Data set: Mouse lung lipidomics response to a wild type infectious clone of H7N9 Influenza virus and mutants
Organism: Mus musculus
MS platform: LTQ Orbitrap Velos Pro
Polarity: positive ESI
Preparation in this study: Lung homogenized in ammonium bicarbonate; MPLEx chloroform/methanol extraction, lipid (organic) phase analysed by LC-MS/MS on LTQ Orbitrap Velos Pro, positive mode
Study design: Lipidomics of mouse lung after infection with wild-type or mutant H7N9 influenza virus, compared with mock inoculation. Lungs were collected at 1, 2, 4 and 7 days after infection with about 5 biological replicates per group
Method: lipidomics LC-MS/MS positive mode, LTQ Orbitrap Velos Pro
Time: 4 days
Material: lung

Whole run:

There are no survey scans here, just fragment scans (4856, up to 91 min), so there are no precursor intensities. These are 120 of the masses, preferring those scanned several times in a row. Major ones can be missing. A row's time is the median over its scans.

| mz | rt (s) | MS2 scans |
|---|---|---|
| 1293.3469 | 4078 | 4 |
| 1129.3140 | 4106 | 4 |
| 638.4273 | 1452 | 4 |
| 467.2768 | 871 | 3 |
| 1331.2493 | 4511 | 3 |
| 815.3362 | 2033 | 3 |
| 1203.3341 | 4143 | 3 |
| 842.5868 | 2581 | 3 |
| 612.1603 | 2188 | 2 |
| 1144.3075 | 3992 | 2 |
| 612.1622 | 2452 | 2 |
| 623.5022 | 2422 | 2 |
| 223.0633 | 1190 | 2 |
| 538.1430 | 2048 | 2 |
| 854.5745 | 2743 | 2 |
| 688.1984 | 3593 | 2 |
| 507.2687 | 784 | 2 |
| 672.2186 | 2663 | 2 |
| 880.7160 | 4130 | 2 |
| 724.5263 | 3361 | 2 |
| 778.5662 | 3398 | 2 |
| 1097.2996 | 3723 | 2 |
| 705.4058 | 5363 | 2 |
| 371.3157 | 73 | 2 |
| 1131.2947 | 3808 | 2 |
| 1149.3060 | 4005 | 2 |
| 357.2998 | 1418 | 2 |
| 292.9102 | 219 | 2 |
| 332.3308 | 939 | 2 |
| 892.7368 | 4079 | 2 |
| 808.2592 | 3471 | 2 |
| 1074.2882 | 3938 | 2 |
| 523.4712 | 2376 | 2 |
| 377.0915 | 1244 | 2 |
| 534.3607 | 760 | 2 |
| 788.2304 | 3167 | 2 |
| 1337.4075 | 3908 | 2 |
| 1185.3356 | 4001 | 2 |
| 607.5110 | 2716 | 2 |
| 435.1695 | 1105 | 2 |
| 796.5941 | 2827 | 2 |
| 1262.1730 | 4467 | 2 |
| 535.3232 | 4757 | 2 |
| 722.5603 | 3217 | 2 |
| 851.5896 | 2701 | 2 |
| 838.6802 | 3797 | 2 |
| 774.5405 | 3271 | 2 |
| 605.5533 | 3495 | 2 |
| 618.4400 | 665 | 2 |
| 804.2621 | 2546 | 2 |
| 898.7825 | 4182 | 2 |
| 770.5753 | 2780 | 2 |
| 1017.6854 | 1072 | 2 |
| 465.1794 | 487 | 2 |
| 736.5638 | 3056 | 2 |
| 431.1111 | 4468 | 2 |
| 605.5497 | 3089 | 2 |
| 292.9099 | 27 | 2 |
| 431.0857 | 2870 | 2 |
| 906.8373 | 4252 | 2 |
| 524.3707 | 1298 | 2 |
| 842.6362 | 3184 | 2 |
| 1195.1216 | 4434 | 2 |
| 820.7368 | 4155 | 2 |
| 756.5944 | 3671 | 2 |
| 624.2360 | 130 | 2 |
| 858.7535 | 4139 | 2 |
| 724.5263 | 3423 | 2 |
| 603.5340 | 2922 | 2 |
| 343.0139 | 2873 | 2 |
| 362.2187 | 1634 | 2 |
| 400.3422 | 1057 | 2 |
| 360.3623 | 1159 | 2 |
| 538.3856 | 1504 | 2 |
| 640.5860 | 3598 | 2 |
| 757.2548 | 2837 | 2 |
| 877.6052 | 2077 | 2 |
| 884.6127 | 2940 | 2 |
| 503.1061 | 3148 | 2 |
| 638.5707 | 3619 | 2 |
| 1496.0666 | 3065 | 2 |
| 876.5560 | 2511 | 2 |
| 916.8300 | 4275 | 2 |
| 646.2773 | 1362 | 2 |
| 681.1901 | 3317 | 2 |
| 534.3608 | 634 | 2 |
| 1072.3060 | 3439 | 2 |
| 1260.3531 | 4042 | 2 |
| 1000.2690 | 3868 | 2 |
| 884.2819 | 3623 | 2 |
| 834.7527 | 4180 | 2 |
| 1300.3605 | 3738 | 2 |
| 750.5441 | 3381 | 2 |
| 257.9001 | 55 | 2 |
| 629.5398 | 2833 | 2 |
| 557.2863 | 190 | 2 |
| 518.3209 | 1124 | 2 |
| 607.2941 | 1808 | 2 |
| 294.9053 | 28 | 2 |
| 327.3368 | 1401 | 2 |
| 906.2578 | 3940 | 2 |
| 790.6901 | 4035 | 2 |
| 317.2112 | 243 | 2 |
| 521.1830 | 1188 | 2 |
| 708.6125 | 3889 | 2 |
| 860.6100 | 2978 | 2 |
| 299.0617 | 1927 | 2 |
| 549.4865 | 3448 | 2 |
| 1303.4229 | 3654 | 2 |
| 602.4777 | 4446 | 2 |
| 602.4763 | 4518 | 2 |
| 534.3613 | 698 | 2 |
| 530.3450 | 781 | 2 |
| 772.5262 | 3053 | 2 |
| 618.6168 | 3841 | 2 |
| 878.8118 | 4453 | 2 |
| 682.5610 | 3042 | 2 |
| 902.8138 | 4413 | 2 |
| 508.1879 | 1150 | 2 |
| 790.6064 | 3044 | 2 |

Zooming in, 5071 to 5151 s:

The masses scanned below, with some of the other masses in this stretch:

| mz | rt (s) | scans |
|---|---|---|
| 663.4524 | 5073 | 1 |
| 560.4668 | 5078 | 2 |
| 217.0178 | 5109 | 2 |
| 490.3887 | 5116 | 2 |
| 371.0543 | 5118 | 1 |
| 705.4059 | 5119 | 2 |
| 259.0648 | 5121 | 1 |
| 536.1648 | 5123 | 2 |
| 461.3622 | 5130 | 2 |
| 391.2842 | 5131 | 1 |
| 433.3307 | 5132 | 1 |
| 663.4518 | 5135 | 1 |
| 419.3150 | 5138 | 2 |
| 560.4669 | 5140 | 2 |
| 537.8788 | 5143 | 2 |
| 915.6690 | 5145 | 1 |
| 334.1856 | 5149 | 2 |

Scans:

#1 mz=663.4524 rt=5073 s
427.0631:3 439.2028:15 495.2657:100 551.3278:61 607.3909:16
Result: Tris(2,4-di-tert-butylphenyl)phosphate, C42H63O4P, [M+H]+, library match (level 2). SMILES C(C)(C)(C)c1cc(C(C)(C)C)ccc1OP(=O)(Oc1ccc(C(C)(C)C)cc1C(C)(C)C)Oc1ccc(C(C)(C)C)cc1C(C)(C)C.
Peak formulas, by exact mass:
  439.2028: C26H32O4P+
  495.2657: C30H40O4P+
  551.3278: C34H48O4P+
  607.3909: C38H56O4P+ loss of C4H8

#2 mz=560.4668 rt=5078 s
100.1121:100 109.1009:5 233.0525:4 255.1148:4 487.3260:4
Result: Composition C35H62NO4+; not identified further.
Peak formulas, by exact mass:
  100.1121: C6H14N+
  109.1009: C8H13+

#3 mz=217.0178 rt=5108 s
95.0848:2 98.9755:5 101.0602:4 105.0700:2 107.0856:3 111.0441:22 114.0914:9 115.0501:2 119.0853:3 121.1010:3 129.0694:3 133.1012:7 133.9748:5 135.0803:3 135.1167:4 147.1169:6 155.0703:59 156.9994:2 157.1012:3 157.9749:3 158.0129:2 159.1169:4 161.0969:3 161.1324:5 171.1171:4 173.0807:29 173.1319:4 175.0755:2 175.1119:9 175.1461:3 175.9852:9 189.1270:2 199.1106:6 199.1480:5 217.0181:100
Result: Fragments with one fitting formula: 111.0441 C6H7O2+.

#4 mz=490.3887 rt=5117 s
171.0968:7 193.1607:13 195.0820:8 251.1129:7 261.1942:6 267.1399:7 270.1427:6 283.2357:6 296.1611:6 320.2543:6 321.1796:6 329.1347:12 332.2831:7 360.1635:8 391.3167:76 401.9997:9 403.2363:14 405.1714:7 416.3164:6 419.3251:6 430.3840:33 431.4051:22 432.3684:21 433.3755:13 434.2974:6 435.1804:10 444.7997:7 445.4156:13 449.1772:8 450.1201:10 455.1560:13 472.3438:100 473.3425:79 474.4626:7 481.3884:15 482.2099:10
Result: Best ion formula, uncertain: C30H52NO4+. Some main peaks are unassigned, so the spectrum may be mixed.

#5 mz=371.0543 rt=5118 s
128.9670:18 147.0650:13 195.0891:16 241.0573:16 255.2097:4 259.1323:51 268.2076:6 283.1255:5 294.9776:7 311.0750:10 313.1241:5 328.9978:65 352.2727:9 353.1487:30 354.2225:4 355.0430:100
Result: Likely metal adduct ion. This scan alone may not settle the call.

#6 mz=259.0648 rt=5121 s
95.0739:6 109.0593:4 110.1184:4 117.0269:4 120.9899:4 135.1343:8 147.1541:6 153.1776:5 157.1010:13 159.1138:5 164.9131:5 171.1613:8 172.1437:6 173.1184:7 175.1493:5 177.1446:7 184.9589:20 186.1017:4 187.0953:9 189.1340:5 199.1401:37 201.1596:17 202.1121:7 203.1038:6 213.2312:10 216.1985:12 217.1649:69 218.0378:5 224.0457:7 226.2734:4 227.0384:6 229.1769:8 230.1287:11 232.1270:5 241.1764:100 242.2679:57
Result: Not annotated.

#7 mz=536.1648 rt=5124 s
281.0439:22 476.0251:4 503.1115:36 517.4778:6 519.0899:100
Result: Likely siloxane background ion. This scan alone may not settle the call.

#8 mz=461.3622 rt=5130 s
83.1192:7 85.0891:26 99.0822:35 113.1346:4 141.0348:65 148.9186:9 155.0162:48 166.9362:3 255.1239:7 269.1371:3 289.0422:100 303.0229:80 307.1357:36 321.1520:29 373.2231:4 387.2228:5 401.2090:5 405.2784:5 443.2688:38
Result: Best ion formula, uncertain: C29H49O4+. This scan alone may not settle the call. Some main peaks are unassigned, so the spectrum may be mixed.

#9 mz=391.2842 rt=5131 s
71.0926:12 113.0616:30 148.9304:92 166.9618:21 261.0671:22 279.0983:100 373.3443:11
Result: Best ion formula, uncertain: C24H39O4+. This scan alone may not settle the call. Some main peaks are unassigned, so the spectrum may be mixed.

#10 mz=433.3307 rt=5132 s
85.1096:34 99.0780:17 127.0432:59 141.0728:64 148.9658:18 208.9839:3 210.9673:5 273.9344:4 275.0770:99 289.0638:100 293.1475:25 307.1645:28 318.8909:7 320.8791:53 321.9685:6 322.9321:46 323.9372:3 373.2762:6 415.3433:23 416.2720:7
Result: Best ion formula, uncertain: C27H45O4+. This ion alone may not settle the call. Some main peaks are unassigned, so the spectrum may be mixed.

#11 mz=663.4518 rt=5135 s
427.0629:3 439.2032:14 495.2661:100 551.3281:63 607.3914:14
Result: [M+H]+ of C42H63O4P, probably Tris(2,4-di-tert-butylphenyl)phosphate, CC(C)(C)c1ccc(OP(=O)(Oc2ccc(C(C)(C)C)cc2C(C)(C)C)Oc2ccc(C(C)(C)C)cc2C(C)(C)C)c(C(C)(C)C)c1.
Peak formulas, by exact mass:
  439.2032: C26H32O4P+
  495.2661: C30H40O4P+
  551.3281: C34H48O4P+
  607.3914: C38H56O4P+ loss of C4H8
Ranked candidates for C42H63O4P [M+H]+:
  Tris(2,4-di-tert-butylphenyl)phosphate, CC(C)(C)c1ccc(OP(=O)(Oc2ccc(C(C)(C)C)cc2C(C)(C)C)Oc2ccc(C(C)(C)C)cc2C(C)(C)C)c(C(C)(C)C)c1 80%
  tris(3,5-ditert-butylphenyl) phosphate, CC(C)(C)c1cc(OP(=O)(Oc2cc(C(C)(C)C)cc(C(C)(C)C)c2)Oc2cc(C(C)(C)C)cc(C(C)(C)C)c2)cc(C(C)(C)C)c1 4%
  not listed 16%

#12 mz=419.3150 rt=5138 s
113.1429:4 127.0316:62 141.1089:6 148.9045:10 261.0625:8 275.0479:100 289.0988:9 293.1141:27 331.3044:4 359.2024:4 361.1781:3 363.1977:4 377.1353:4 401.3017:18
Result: Best ion formula, uncertain: C26H43O4+. Some main peaks are unassigned, so the spectrum may be mixed.

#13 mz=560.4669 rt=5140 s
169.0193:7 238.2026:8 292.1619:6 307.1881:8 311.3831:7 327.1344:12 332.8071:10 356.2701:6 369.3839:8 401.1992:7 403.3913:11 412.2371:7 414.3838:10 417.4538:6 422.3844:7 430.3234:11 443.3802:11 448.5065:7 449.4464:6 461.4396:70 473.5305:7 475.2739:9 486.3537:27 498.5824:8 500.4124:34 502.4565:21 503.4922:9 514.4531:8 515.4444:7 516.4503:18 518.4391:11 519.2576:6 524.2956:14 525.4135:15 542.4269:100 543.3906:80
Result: Best ion formula, uncertain: C35H62NO4+. This scan alone may not settle the call.

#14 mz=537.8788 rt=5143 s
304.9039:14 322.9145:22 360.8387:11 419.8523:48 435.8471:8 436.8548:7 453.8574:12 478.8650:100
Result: Likely inorganic or metal-containing ion.

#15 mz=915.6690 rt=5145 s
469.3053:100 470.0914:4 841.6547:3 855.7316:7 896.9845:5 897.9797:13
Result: Best ion formula, uncertain: C56H92NaO8+. This scan alone may not settle the call.

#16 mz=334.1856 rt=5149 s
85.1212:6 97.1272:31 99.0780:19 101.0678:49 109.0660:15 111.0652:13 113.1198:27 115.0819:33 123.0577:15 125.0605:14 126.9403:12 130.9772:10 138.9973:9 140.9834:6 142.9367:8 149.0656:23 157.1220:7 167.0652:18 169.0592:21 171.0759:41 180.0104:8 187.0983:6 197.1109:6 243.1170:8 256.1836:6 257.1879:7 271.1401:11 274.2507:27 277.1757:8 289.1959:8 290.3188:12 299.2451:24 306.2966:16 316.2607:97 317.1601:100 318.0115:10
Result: Mass differences fit NH3 to 317.1601. Fragments with one fitting formula: 171.0759 C7H11N2O3+.

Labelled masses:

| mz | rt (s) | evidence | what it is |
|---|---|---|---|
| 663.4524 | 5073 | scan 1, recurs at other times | putatively Tris(2,4-di-tert-butylphenyl)phosphate, C42H63O4P [M+H]+, usually a lab contaminant (perhaps background, or a peak's tail) |
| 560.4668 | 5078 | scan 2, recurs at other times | C35H62NO4+ (perhaps background, or a peak's tail) |
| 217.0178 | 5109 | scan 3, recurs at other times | no label (perhaps background, or a peak's tail) |
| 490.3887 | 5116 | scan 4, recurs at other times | tentatively C30H52NO4+ (the spectrum may be mixed) (perhaps background, or a peak's tail) |
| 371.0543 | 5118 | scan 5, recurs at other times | probably a metal adduct ion (perhaps background, or a peak's tail) |
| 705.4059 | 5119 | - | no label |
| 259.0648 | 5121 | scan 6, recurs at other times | no label (perhaps background, or a peak's tail) |
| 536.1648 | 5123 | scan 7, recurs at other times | probably a siloxane background ion (perhaps background, or a peak's tail) |
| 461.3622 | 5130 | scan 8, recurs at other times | tentatively C29H49O4+ (the spectrum may be mixed) (perhaps background, or a peak's tail) |
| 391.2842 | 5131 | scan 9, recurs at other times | tentatively C24H39O4+ (the spectrum may be mixed) (perhaps background, or a peak's tail) |
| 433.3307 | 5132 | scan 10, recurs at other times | tentatively C27H45O4+ (the spectrum may be mixed) (perhaps background, or a peak's tail) |
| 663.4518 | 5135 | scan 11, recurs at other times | likely Tris(2,4-di-tert-butylphenyl)phosphate, C42H63O4P [M+H]+, usually a lab contaminant (perhaps background, or a peak's tail) |
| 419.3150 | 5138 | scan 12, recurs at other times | tentatively C26H43O4+ (the spectrum may be mixed) (perhaps background, or a peak's tail) |
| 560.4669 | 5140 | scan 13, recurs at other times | tentatively C35H62NO4+ (perhaps background, or a peak's tail) |
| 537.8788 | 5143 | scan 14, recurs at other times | probably an inorganic or metal-containing ion (perhaps background, or a peak's tail) |
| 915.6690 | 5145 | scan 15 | tentatively C56H92NaO8+ |
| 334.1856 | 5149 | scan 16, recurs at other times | no label (perhaps background, or a peak's tail) |